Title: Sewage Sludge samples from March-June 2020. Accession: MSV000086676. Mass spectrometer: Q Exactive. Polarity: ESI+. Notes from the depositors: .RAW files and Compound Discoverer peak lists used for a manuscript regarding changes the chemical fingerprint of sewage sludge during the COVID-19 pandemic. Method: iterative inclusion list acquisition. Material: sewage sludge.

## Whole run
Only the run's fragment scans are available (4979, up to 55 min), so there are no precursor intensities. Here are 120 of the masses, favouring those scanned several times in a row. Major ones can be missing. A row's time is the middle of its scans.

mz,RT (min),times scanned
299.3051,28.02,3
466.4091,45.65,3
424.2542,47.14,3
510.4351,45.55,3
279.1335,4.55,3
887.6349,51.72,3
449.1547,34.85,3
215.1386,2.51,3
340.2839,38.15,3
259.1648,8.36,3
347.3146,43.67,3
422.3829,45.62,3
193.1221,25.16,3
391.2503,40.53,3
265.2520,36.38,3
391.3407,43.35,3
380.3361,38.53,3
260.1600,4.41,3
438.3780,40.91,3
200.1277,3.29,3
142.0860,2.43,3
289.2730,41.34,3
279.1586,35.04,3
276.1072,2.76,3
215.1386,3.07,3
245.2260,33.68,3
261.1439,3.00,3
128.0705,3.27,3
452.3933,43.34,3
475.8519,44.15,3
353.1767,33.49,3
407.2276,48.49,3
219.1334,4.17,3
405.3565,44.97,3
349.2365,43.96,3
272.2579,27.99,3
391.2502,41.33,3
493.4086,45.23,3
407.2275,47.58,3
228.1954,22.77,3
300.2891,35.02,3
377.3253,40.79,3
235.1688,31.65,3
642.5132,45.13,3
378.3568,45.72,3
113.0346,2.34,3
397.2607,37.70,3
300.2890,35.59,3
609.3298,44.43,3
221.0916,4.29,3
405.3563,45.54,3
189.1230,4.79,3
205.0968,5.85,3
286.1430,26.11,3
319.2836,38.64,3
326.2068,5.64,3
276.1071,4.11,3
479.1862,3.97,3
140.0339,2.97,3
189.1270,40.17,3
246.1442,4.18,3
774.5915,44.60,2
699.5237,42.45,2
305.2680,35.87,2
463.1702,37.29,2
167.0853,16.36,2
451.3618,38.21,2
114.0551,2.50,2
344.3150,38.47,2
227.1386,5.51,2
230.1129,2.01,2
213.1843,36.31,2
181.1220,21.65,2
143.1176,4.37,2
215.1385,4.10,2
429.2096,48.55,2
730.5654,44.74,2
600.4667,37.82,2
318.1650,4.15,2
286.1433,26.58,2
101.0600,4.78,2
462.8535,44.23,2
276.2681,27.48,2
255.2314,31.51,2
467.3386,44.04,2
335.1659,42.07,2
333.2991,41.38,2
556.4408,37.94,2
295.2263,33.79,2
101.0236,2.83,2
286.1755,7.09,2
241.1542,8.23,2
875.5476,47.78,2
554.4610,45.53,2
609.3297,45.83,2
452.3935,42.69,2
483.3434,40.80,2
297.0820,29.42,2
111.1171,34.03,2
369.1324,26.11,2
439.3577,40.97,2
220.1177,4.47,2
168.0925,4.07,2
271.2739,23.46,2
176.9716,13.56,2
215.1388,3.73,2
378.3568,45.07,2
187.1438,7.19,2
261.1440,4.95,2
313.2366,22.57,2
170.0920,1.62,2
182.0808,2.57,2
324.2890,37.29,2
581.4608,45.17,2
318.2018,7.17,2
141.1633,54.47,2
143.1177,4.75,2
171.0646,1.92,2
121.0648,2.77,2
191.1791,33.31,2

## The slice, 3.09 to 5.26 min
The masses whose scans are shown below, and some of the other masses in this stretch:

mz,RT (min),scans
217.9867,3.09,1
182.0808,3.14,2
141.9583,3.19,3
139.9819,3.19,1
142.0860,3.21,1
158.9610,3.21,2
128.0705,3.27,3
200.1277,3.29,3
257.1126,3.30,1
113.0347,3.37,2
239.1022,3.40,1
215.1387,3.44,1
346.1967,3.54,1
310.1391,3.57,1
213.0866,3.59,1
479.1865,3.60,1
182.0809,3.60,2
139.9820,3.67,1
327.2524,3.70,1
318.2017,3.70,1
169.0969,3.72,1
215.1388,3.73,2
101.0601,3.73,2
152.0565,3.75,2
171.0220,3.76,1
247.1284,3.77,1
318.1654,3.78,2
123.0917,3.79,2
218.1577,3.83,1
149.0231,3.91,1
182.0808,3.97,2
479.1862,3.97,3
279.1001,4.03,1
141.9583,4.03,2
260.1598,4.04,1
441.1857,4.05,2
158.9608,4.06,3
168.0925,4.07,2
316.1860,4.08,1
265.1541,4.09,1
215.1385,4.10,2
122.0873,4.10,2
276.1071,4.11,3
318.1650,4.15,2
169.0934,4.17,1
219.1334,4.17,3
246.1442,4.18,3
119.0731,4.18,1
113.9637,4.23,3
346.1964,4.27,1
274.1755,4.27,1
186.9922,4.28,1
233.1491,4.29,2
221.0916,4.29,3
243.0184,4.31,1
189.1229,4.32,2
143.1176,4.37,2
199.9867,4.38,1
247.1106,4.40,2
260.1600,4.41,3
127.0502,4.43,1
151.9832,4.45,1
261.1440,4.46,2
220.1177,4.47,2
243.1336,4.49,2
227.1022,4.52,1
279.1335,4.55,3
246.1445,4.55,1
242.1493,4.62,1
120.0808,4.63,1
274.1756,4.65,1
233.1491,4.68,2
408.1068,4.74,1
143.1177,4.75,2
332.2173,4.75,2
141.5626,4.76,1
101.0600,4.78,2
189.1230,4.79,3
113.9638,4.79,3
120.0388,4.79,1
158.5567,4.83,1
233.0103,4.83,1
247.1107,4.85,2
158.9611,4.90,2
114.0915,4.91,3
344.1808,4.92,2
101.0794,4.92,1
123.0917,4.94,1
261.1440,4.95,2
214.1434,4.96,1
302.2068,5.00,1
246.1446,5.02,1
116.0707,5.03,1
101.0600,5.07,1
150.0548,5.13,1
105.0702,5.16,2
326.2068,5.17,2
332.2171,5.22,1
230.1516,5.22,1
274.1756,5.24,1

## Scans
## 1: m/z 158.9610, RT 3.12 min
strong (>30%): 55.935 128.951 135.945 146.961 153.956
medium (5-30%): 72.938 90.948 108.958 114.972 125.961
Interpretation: Reads as inorganic or metal-containing ion. (p = 0.80)

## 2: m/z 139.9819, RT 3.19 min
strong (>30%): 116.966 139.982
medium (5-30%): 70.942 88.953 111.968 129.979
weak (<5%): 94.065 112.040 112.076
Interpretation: Reads as inorganic or metal-containing ion. (p = 0.80)

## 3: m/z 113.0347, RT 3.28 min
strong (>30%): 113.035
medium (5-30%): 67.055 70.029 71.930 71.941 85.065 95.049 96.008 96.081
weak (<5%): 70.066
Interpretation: Likely Uracil, O=c1cc[nH]c(=O)[nH]1 (C4H4N2O2, [M+H]+).

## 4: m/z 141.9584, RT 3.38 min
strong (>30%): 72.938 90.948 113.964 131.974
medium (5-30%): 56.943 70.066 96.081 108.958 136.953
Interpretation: Reads as inorganic or metal-containing ion. (p = 0.80)

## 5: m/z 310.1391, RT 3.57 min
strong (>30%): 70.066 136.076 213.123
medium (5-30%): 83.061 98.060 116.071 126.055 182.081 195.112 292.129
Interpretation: Tentatively Gln-Tyr, NC(=O)CCC(N)C(=O)NC(Cc1ccc(O)cc1)C(=O)O or a related isomer (C14H19N3O5, [M+H]+). (p = 0.53). Likely class: Carboxylic acids and derivatives.
Assigned peaks:
70.066 = C4H8N+
83.061 = C4H7N2+
98.060 = C5H8NO+
116.071 = C5H10NO2+
126.055 = C6H8NO2+
136.076 = C8H10NO+
182.081 = C9H12NO3+
213.123 = C10H17N2O3+

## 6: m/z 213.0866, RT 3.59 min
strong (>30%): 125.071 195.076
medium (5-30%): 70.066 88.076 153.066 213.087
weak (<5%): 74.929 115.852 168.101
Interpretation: Tentatively O=C(O)CC1NC(=O)C2CCCN2C1=O or a related isomer (C9H12N2O4, [M+H]+). (p = 0.57).
Assigned peaks:
70.066 = C4H8N+
88.076 = C4H10NO+
125.071 = C6H9N2O+
153.066 = C7H9N2O2+
195.076 = C9H11N2O3+
213.087 = precursor

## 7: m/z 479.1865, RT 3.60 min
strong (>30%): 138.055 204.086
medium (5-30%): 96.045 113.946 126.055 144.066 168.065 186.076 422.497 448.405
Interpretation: Likely (NAG)(NAM)-None, CC(=O)NC1C(OC2C(CO)OC(O)C(NC(C)=O)C2OC(C)C(=O)O)OC(CO)C(O)C1O or a close isomer (C19H32N2O13, [M+H-H2O]+). (p = 0.81).
Ranked candidates:
(NAG)(NAM)-None, CC(=O)NC1C(OC2C(CO)OC(O)C(NC(C)=O)C2OC(C)C(=O)O)OC(CO)C(O)C1O as [M+H-H2O]+, p=0.48
(NAG)(anNAM)-None, CC(=O)NC1C(OC2C3COC(O3)C(NC(C)=O)C2OC(C)C(=O)O)OC(CO)C(O)C1O as [M+H]+, p=0.07
beta-MurNAc-(1->4)-GlcpNAc, CC(=O)NC1C(O)OC(CO)C(OC2OC(CO)C(O)C(OC(C)C(=O)O)C2NC(C)=O)C1O as [M+H-H2O]+, p=0.07
CC(=O)NC1C(OC(=O)C(C)OC2C(O)C(CO)OC(O)C2NC(C)=O)OC(CO)C(O)C1O as [M+H-H2O]+, p=0.03
other, p=0.35
Assigned peaks:
96.045 = C5H6NO+
126.055 = C6H8NO2+
138.055 = C7H8NO2+
144.066 = C6H10NO3+
168.065 = C8H10NO3+
186.076 = C8H12NO4+
204.086 = C8H14NO5+

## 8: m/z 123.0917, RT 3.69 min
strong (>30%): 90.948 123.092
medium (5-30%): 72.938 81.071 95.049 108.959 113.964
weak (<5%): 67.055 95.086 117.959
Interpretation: Ion formula probably C7H11N2+. The call may need more than this one scan.

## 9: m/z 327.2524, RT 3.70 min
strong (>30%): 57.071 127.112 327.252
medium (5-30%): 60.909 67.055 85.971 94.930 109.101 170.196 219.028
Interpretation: Ion formula probably C19H35O4+.
Assigned peaks:
57.071 = C4H9+
67.055 = C5H7+
109.101 = C8H13+
127.112 = C8H15O+
327.252 = precursor

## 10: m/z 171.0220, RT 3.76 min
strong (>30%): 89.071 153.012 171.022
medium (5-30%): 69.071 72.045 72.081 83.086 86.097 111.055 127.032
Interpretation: Neutral losses: H2O to 153.012, CO2 to 127.032. Low-mass fragments fit 111.055 C5H7N2O+, 72.045 C3H6NO+.

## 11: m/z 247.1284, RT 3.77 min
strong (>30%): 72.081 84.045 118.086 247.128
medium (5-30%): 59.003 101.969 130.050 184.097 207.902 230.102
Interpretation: Likely gamma-glutamylvaline, CC(C)C(NC(=O)CCC(N)C(=O)O)C(=O)O (C10H18N2O5, [M+H]+). (p = 0.70). Likely class: Carboxylic acids and derivatives.
Ranked candidates for C10H18N2O5 [M+H]+:
gamma-glutamylvaline, CC(C)C(NC(=O)CCC(N)C(=O)O)C(=O)O, p=0.70
2-amino-5-[[(1S)-1-carboxybutyl]amino]-5-oxopentanoic acid, CCCC(NC(=O)CCC(N)C(=O)O)C(=O)O, p=0.04
other, p=0.26
Assigned peaks:
72.081 = C4H10N+ valine immonium
84.045 = C4H6NO+
118.086 = C5H12NO2+ from *NC(C(=O)O)C(C)C
130.050 = C5H8NO3+ from *C(=O)CCC(N)C(=O)O
184.097 = C9H14NO3+
247.128 = precursor

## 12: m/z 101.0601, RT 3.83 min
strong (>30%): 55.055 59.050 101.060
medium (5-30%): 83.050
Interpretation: Neutral losses: H2O to 83.050, C2H2O to 59.050, CH2O2 to 55.055. Low-mass fragments fit 83.050 C5H7O+.

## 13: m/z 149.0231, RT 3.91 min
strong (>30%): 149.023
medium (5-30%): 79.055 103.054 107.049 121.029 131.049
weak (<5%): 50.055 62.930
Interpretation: The ion is C8H5O3+.

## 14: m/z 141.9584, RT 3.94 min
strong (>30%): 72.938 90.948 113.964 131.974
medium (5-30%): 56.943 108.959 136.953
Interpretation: Reads as inorganic or metal-containing ion. (p = 0.80)

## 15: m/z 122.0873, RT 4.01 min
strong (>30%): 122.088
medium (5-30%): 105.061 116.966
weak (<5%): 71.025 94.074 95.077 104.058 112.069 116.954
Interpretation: Neutral losses: NH3 to 105.061, HCN to 95.077.

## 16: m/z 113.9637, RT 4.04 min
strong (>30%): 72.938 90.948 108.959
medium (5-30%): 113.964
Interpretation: Probably not a sample metabolite as such: iron adduct ion, FeC2H4NO+. (p = 0.97)

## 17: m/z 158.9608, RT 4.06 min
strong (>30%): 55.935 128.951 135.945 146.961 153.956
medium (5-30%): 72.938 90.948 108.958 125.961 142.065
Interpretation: Reads as inorganic or metal-containing ion. (p = 0.80)

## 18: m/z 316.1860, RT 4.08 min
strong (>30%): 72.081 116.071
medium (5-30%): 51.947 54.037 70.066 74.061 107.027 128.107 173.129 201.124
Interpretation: Tentatively Thr-Val-Pro, CC(C)C(NC(=O)C(N)C(C)O)C(=O)N1CCCC1C(=O)O or a related isomer (C14H25N3O5, [M+H]+). (p = 0.51). Likely class: Carboxylic acids and derivatives.
Ranked candidates for C14H25N3O5 [M+H]+:
Thr-Val-Pro, CC(C)C(NC(=O)C(N)C(C)O)C(=O)N1CCCC1C(=O)O, p=0.24
Val-Thr-Pro, CC(C)C(N)C(=O)NC(C(=O)N1CCCC1C(=O)O)C(C)O, p=0.09
other, p=0.67
Assigned peaks:
70.066 = C4H8N+
72.081 = C4H10N+
74.061 = C3H8NO+
116.071 = C5H10NO2+
128.107 = C7H14NO+
173.129 = C8H17N2O2+
201.124 = C9H17N2O3+

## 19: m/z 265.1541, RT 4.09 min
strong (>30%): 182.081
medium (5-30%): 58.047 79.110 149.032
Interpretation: Ion formula probably C14H21N2O3+. (p = 0.64).
Assigned peaks:
182.081 = C9H12NO3+

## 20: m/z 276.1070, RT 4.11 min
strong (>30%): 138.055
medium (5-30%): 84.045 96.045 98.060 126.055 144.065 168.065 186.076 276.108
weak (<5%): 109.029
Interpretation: Likely N-Acetylmuramic Acid, CC(=O)NC1C(O)OC(CO)C(O)C1OC(C)C(=O)O or a close isomer (C11H19NO8, [M+H-H2O]+). (p = 0.82).
Ranked candidates:
N-Acetylmuramic Acid, CC(=O)NC1C(O)OC(CO)C(O)C1OC(C)C(=O)O as [M+H-H2O]+, p=0.39
CC(O)=NC1C2OCC(O2)C(O)C1OC(C)C(=O)O as [M+H]+, p=0.13
other, p=0.48
Assigned peaks:
84.045 = C4H6NO+
96.045 = C5H6NO+
98.060 = C5H8NO+
109.029 = C6H5O2+
126.055 = C6H8NO2+
138.055 = C7H8NO2+
144.065 = C6H10NO3+
168.065 = C8H10NO3+
186.076 = C8H12NO4+
276.108 = precursor

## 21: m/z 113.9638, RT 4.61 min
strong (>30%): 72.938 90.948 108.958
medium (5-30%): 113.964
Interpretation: Probably not a sample metabolite as such: iron adduct ion, FeC2H4NO+. (p = 0.97)

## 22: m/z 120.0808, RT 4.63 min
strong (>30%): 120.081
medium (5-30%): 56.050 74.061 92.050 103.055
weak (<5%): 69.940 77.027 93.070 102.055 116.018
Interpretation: The ion is C8H10N+. (p = 1.00).
Assigned peaks:
56.050 = C3H6N+
92.050 = C6H6N+
93.070 = C7H9+
103.055 = C8H7+
120.081 = precursor

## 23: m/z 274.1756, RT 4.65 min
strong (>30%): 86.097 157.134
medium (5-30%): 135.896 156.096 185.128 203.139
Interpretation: Likely formula C12H23N3O4 ([M+H]+, ion C12H24N3O4+). (p = 0.99). Likely class: Polypeptides.
Ranked candidates for C12H23N3O4 [M+H]+:
Ile-Ala-Ala, CCC(C)C(N)C(=O)NC(C)C(=O)NC(C)C(=O)O, p=0.13
Leu-Ala-Ala, CC(C)CC(N)C(=O)NC(C)C(=O)NC(C)C(=O)O, p=0.07
Ala-Ile-Ala, CCC(C)C(NC(=O)C(C)N)C(=O)NC(C)C(=O)O, p=0.05
Ala-Leu-Ala, CC(C)CC(NC(=O)C(C)N)C(=O)NC(C)C(=O)O, p=0.03
other, p=0.72
Assigned peaks:
86.097 = C5H12N+
157.134 = C8H17N2O+
185.128 = C9H17N2O2+
203.139 = C9H19N2O3+

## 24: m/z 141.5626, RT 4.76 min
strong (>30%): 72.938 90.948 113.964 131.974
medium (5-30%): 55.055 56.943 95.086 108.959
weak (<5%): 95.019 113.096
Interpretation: Reads as inorganic or metal-containing ion. (p = 0.80)

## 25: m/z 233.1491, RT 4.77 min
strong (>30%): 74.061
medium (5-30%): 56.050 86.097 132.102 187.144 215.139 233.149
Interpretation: Likely formula C10H20N2O4 ([M+H]+, ion C10H21N2O4+). (p = 0.99).
Assigned peaks:
56.050 = C3H6N+
74.061 = C3H8NO+
86.097 = C5H12N+
132.102 = C6H14NO2+
187.144 = C9H19N2O2+
215.139 = C10H19N2O3+
233.149 = precursor

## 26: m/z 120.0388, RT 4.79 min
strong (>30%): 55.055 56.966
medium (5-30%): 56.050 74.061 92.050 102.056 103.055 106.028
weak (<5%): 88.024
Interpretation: Not annotated.

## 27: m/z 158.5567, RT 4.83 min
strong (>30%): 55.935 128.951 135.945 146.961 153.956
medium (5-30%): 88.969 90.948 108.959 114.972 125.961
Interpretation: Reads as inorganic or metal-containing ion. (p = 0.80)

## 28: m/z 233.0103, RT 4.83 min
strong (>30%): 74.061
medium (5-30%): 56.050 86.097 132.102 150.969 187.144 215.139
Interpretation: No annotation.

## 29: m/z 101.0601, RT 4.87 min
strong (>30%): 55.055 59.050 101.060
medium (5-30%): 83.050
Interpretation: Neutral losses: H2O to 83.050, C2H2O to 59.050, CH2O2 to 55.055. Low-mass fragments fit 83.050 C5H7O+.

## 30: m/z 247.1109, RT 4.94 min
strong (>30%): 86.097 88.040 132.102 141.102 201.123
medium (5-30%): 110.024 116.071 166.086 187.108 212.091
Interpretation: Tentatively Methionylproline, CSCCC(N)C(=O)N1CCCC1C(=O)O or a related isomer (C10H18N2O3S, [M+H]+). (p = 0.63). Likely class: Carboxylic acids and derivatives. A better scan would help confirm this.
Assigned peaks:
86.097 = C5H12N+
88.040 = C3H6NO2+
110.024 = C5H4NO2+
116.071 = C5H10NO2+
132.102 = C6H14NO2+
141.102 = C7H13N2O+
166.086 = C9H12NO2+
187.108 = C8H15N2O3+
201.123 = C9H17N2O3+

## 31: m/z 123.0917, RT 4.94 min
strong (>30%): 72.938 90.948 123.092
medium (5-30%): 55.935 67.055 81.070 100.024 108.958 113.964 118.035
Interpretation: Ion formula probably C7H11N2+. The call may need more than this one scan. Some main peaks are unassigned, so the spectrum may be mixed.

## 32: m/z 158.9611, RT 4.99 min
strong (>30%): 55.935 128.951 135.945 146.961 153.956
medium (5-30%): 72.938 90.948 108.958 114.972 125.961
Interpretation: Reads as inorganic or metal-containing ion. (p = 0.80)

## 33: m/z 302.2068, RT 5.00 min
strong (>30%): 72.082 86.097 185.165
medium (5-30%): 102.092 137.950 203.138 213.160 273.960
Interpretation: Tentatively Ile-Val-Ala, CCC(C)C(N)C(=O)NC(C(=O)NC(C)C(=O)O)C(C)C or a related isomer (C14H27N3O4, [M+H]+). (p = 0.51).
Ranked candidates for C14H27N3O4 [M+H]+:
Ile-Val-Ala, CCC(C)C(N)C(=O)NC(C(=O)NC(C)C(=O)O)C(C)C, p=0.24
Val-Ile-Ala, CCC(C)C(NC(=O)C(N)C(C)C)C(=O)NC(C)C(=O)O, p=0.04
Leu-Val-Ala, CC(C)CC(N)C(=O)NC(C(=O)NC(C)C(=O)O)C(C)C, p=0.03
other, p=0.69
Assigned peaks:
72.082 = C4H10N+
86.097 = C5H12N+
102.092 = C5H12NO+
185.165 = C10H21N2O+
213.160 = C11H21N2O2+

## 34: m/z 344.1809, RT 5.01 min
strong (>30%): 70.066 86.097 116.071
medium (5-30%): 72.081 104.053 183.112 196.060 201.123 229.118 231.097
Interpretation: Likely formula C15H25N3O6 ([M+H]+, ion C15H26N3O6+). (p = 0.96). Likely class: Polypeptides.
Ranked candidates for C15H25N3O6 [M+H]+:
Ile-Asp-Pro, CCC(C)C(N)C(=O)NC(CC(=O)O)C(=O)N1CCCC1C(=O)O, p=0.18
Leu-Asp-Pro, CC(C)CC(N)C(=O)NC(CC(=O)O)C(=O)N1CCCC1C(=O)O, p=0.17
other, p=0.65
Assigned peaks:
70.066 = C4H8N+
72.081 = C4H10N+
86.097 = C5H12N+
116.071 = C5H10NO2+
183.112 = C9H15N2O2+
196.060 = C9H10NO4+
201.123 = C9H17N2O3+
229.118 = C10H17N2O4+

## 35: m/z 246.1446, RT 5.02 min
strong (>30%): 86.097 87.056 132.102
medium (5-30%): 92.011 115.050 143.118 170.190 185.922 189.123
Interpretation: Tentatively Gly-Gly-Leu, CC(C)CC(NC(=O)CNC(=O)CN)C(=O)O or a related isomer (C10H19N3O4, [M+H]+). (p = 0.62). Likely class: Carboxylic acids and derivatives.
Assigned peaks:
86.097 = C5H12N+
87.056 = C3H7N2O+
115.050 = C4H7N2O2+
132.102 = C6H14NO2+
143.118 = C7H15N2O+
189.123 = C8H17N2O3+

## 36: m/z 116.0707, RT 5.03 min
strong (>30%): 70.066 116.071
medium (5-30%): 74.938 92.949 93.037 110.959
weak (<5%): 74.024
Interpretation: Proline, O=C(O)C1CCCN1; C5H9NO2, [M+H]+. No standard was run. (p = 0.90). Likely class: Carboxylic acids and derivatives. A better scan would help confirm this.
Ranked candidates for C5H9NO2 [M+H]+:
Proline, O=C(O)C1CCCN1, p=0.90
other, p=0.10
Assigned peaks:
70.066 = C4H8N+ pyrrolinium (proline/pyrrolidine immonium)
74.024 = C2H4NO2+
116.071 = precursor

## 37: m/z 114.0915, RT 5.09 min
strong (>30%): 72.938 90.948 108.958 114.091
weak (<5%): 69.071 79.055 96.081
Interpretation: Ion formula probably C6H12NO+. Some main peaks are unassigned, so the spectrum may be mixed.

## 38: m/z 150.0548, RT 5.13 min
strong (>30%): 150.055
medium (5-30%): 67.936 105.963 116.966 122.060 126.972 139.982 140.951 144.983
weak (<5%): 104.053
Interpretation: Neutral losses: CO to 122.060. Low-mass fragments fit 122.060 C7H8NO+.

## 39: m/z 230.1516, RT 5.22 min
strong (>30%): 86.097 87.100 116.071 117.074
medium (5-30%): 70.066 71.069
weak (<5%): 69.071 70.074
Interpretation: Low-mass fragments fit 116.071 C5H10NO2+, 86.097 C5H12N+.

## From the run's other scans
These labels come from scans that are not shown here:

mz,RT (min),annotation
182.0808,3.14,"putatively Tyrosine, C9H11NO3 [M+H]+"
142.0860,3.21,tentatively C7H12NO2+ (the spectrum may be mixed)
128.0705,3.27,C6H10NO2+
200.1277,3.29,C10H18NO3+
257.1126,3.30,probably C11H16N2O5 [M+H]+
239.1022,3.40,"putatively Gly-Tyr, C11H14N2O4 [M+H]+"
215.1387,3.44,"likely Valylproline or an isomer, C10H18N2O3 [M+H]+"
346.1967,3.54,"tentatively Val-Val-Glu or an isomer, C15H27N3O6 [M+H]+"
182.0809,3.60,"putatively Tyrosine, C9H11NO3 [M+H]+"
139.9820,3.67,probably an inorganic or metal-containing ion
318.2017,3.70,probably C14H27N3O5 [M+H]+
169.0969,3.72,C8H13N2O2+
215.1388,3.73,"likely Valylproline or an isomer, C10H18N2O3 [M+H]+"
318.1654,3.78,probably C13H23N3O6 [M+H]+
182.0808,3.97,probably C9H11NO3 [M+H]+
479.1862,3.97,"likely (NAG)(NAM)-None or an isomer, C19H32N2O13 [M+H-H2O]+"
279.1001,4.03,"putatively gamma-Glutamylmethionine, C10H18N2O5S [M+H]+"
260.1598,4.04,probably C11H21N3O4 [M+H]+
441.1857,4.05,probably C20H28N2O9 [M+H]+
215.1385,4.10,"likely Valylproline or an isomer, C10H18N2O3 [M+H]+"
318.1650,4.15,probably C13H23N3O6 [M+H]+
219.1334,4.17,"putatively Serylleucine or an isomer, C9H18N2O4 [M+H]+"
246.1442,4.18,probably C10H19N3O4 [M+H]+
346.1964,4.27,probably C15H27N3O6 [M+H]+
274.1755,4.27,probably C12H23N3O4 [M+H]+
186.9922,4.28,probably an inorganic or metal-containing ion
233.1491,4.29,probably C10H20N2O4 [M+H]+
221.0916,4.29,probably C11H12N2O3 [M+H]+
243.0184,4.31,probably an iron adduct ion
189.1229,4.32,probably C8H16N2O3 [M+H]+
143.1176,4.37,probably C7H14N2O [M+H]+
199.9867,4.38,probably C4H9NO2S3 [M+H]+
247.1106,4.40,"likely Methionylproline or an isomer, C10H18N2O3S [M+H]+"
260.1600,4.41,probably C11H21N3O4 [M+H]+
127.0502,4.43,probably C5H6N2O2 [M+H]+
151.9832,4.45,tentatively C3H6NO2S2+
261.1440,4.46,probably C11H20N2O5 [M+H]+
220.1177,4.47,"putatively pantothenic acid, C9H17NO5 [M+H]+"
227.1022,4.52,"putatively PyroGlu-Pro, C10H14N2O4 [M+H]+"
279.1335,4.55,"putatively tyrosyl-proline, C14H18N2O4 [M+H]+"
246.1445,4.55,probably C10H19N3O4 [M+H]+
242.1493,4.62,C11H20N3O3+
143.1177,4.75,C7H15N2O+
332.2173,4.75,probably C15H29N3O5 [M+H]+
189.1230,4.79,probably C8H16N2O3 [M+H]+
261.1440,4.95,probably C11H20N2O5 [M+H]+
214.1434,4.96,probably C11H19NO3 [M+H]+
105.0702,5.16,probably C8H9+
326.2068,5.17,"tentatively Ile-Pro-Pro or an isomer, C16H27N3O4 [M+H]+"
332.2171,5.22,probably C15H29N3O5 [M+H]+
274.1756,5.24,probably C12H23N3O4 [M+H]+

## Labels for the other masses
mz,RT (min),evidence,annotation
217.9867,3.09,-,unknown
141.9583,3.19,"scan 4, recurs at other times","probably an inorganic or metal-containing ion (perhaps background, or a peak's tail)"
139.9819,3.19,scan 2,probably an inorganic or metal-containing ion
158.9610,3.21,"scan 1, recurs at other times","probably an inorganic or metal-containing ion (perhaps background, or a peak's tail)"
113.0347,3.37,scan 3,"likely Uracil, C4H4N2O2 [M+H]+"
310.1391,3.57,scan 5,"tentatively Gln-Tyr or an isomer, C14H19N3O5 [M+H]+"
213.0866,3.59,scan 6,"tentatively O=C(O)CC1NC(=O)C2CCCN2C1=O or an isomer, C9H12N2O4 [M+H]+"
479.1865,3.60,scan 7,"likely (NAG)(NAM)-None or an isomer, C19H32N2O13 [M+H-H2O]+"
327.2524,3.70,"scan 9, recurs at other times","tentatively C19H35O4+ (perhaps background, or a peak's tail)"
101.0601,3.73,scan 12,unknown
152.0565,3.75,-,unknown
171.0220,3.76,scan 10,unknown
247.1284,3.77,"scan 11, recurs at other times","likely gamma-glutamylvaline, C10H18N2O5 [M+H]+ (perhaps background, or a peak's tail)"
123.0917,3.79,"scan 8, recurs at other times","tentatively C7H11N2+ (perhaps background, or a peak's tail)"
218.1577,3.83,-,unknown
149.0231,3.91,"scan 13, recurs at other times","probably C8H5O3+ (perhaps background, or a peak's tail)"
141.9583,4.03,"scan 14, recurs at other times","probably an inorganic or metal-containing ion (perhaps background, or a peak's tail)"
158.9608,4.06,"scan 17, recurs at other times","probably an inorganic or metal-containing ion (perhaps background, or a peak's tail)"
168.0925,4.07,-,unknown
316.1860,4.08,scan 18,"tentatively Thr-Val-Pro or an isomer, C14H25N3O5 [M+H]+"
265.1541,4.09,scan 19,tentatively C14H21N2O3+
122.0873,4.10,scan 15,unknown
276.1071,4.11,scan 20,"likely N-Acetylmuramic Acid or an isomer, C11H19NO8 [M+H-H2O]+"
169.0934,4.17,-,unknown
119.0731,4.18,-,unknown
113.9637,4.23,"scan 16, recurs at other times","probably an iron adduct ion (perhaps background, or a peak's tail)"
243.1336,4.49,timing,probably [M+H-NH3]+ of the molecule that gives 260.1600 (C11H21N3O4)
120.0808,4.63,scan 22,C8H10N+
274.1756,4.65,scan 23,probably C12H23N3O4 [M+H]+
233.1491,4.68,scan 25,probably C10H20N2O4 [M+H]+
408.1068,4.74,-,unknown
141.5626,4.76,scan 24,probably an inorganic or metal-containing ion
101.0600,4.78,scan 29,unknown
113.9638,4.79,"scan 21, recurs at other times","probably an iron adduct ion (perhaps background, or a peak's tail)"
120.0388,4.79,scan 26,unknown
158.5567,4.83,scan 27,probably an inorganic or metal-containing ion
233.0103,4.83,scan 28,unknown
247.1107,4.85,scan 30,"tentatively Methionylproline or an isomer, C10H18N2O3S [M+H]+"
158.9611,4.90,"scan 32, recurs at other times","probably an inorganic or metal-containing ion (perhaps background, or a peak's tail)"
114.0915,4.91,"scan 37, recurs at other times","tentatively C6H12NO+ (the spectrum may be mixed) (perhaps background, or a peak's tail)"
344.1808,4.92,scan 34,probably C15H25N3O6 [M+H]+
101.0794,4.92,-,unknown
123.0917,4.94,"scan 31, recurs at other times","tentatively C7H11N2+ (the spectrum may be mixed) (perhaps background, or a peak's tail)"
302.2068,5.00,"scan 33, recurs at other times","tentatively Ile-Val-Ala or an isomer, C14H27N3O4 [M+H]+ (perhaps background, or a peak's tail)"
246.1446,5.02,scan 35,"tentatively Gly-Gly-Leu or an isomer, C10H19N3O4 [M+H]+"
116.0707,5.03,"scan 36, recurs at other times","likely Proline, C5H9NO2 [M+H]+ (perhaps background, or a peak's tail)"
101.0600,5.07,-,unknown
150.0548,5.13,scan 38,unknown
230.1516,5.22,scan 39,unknown

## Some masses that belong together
- At 4.41 min, 2 masses probably come from one molecule, C11H21N3O4: 260.1600 [M+H]+ and 243.1336 [M+H-NH3]+.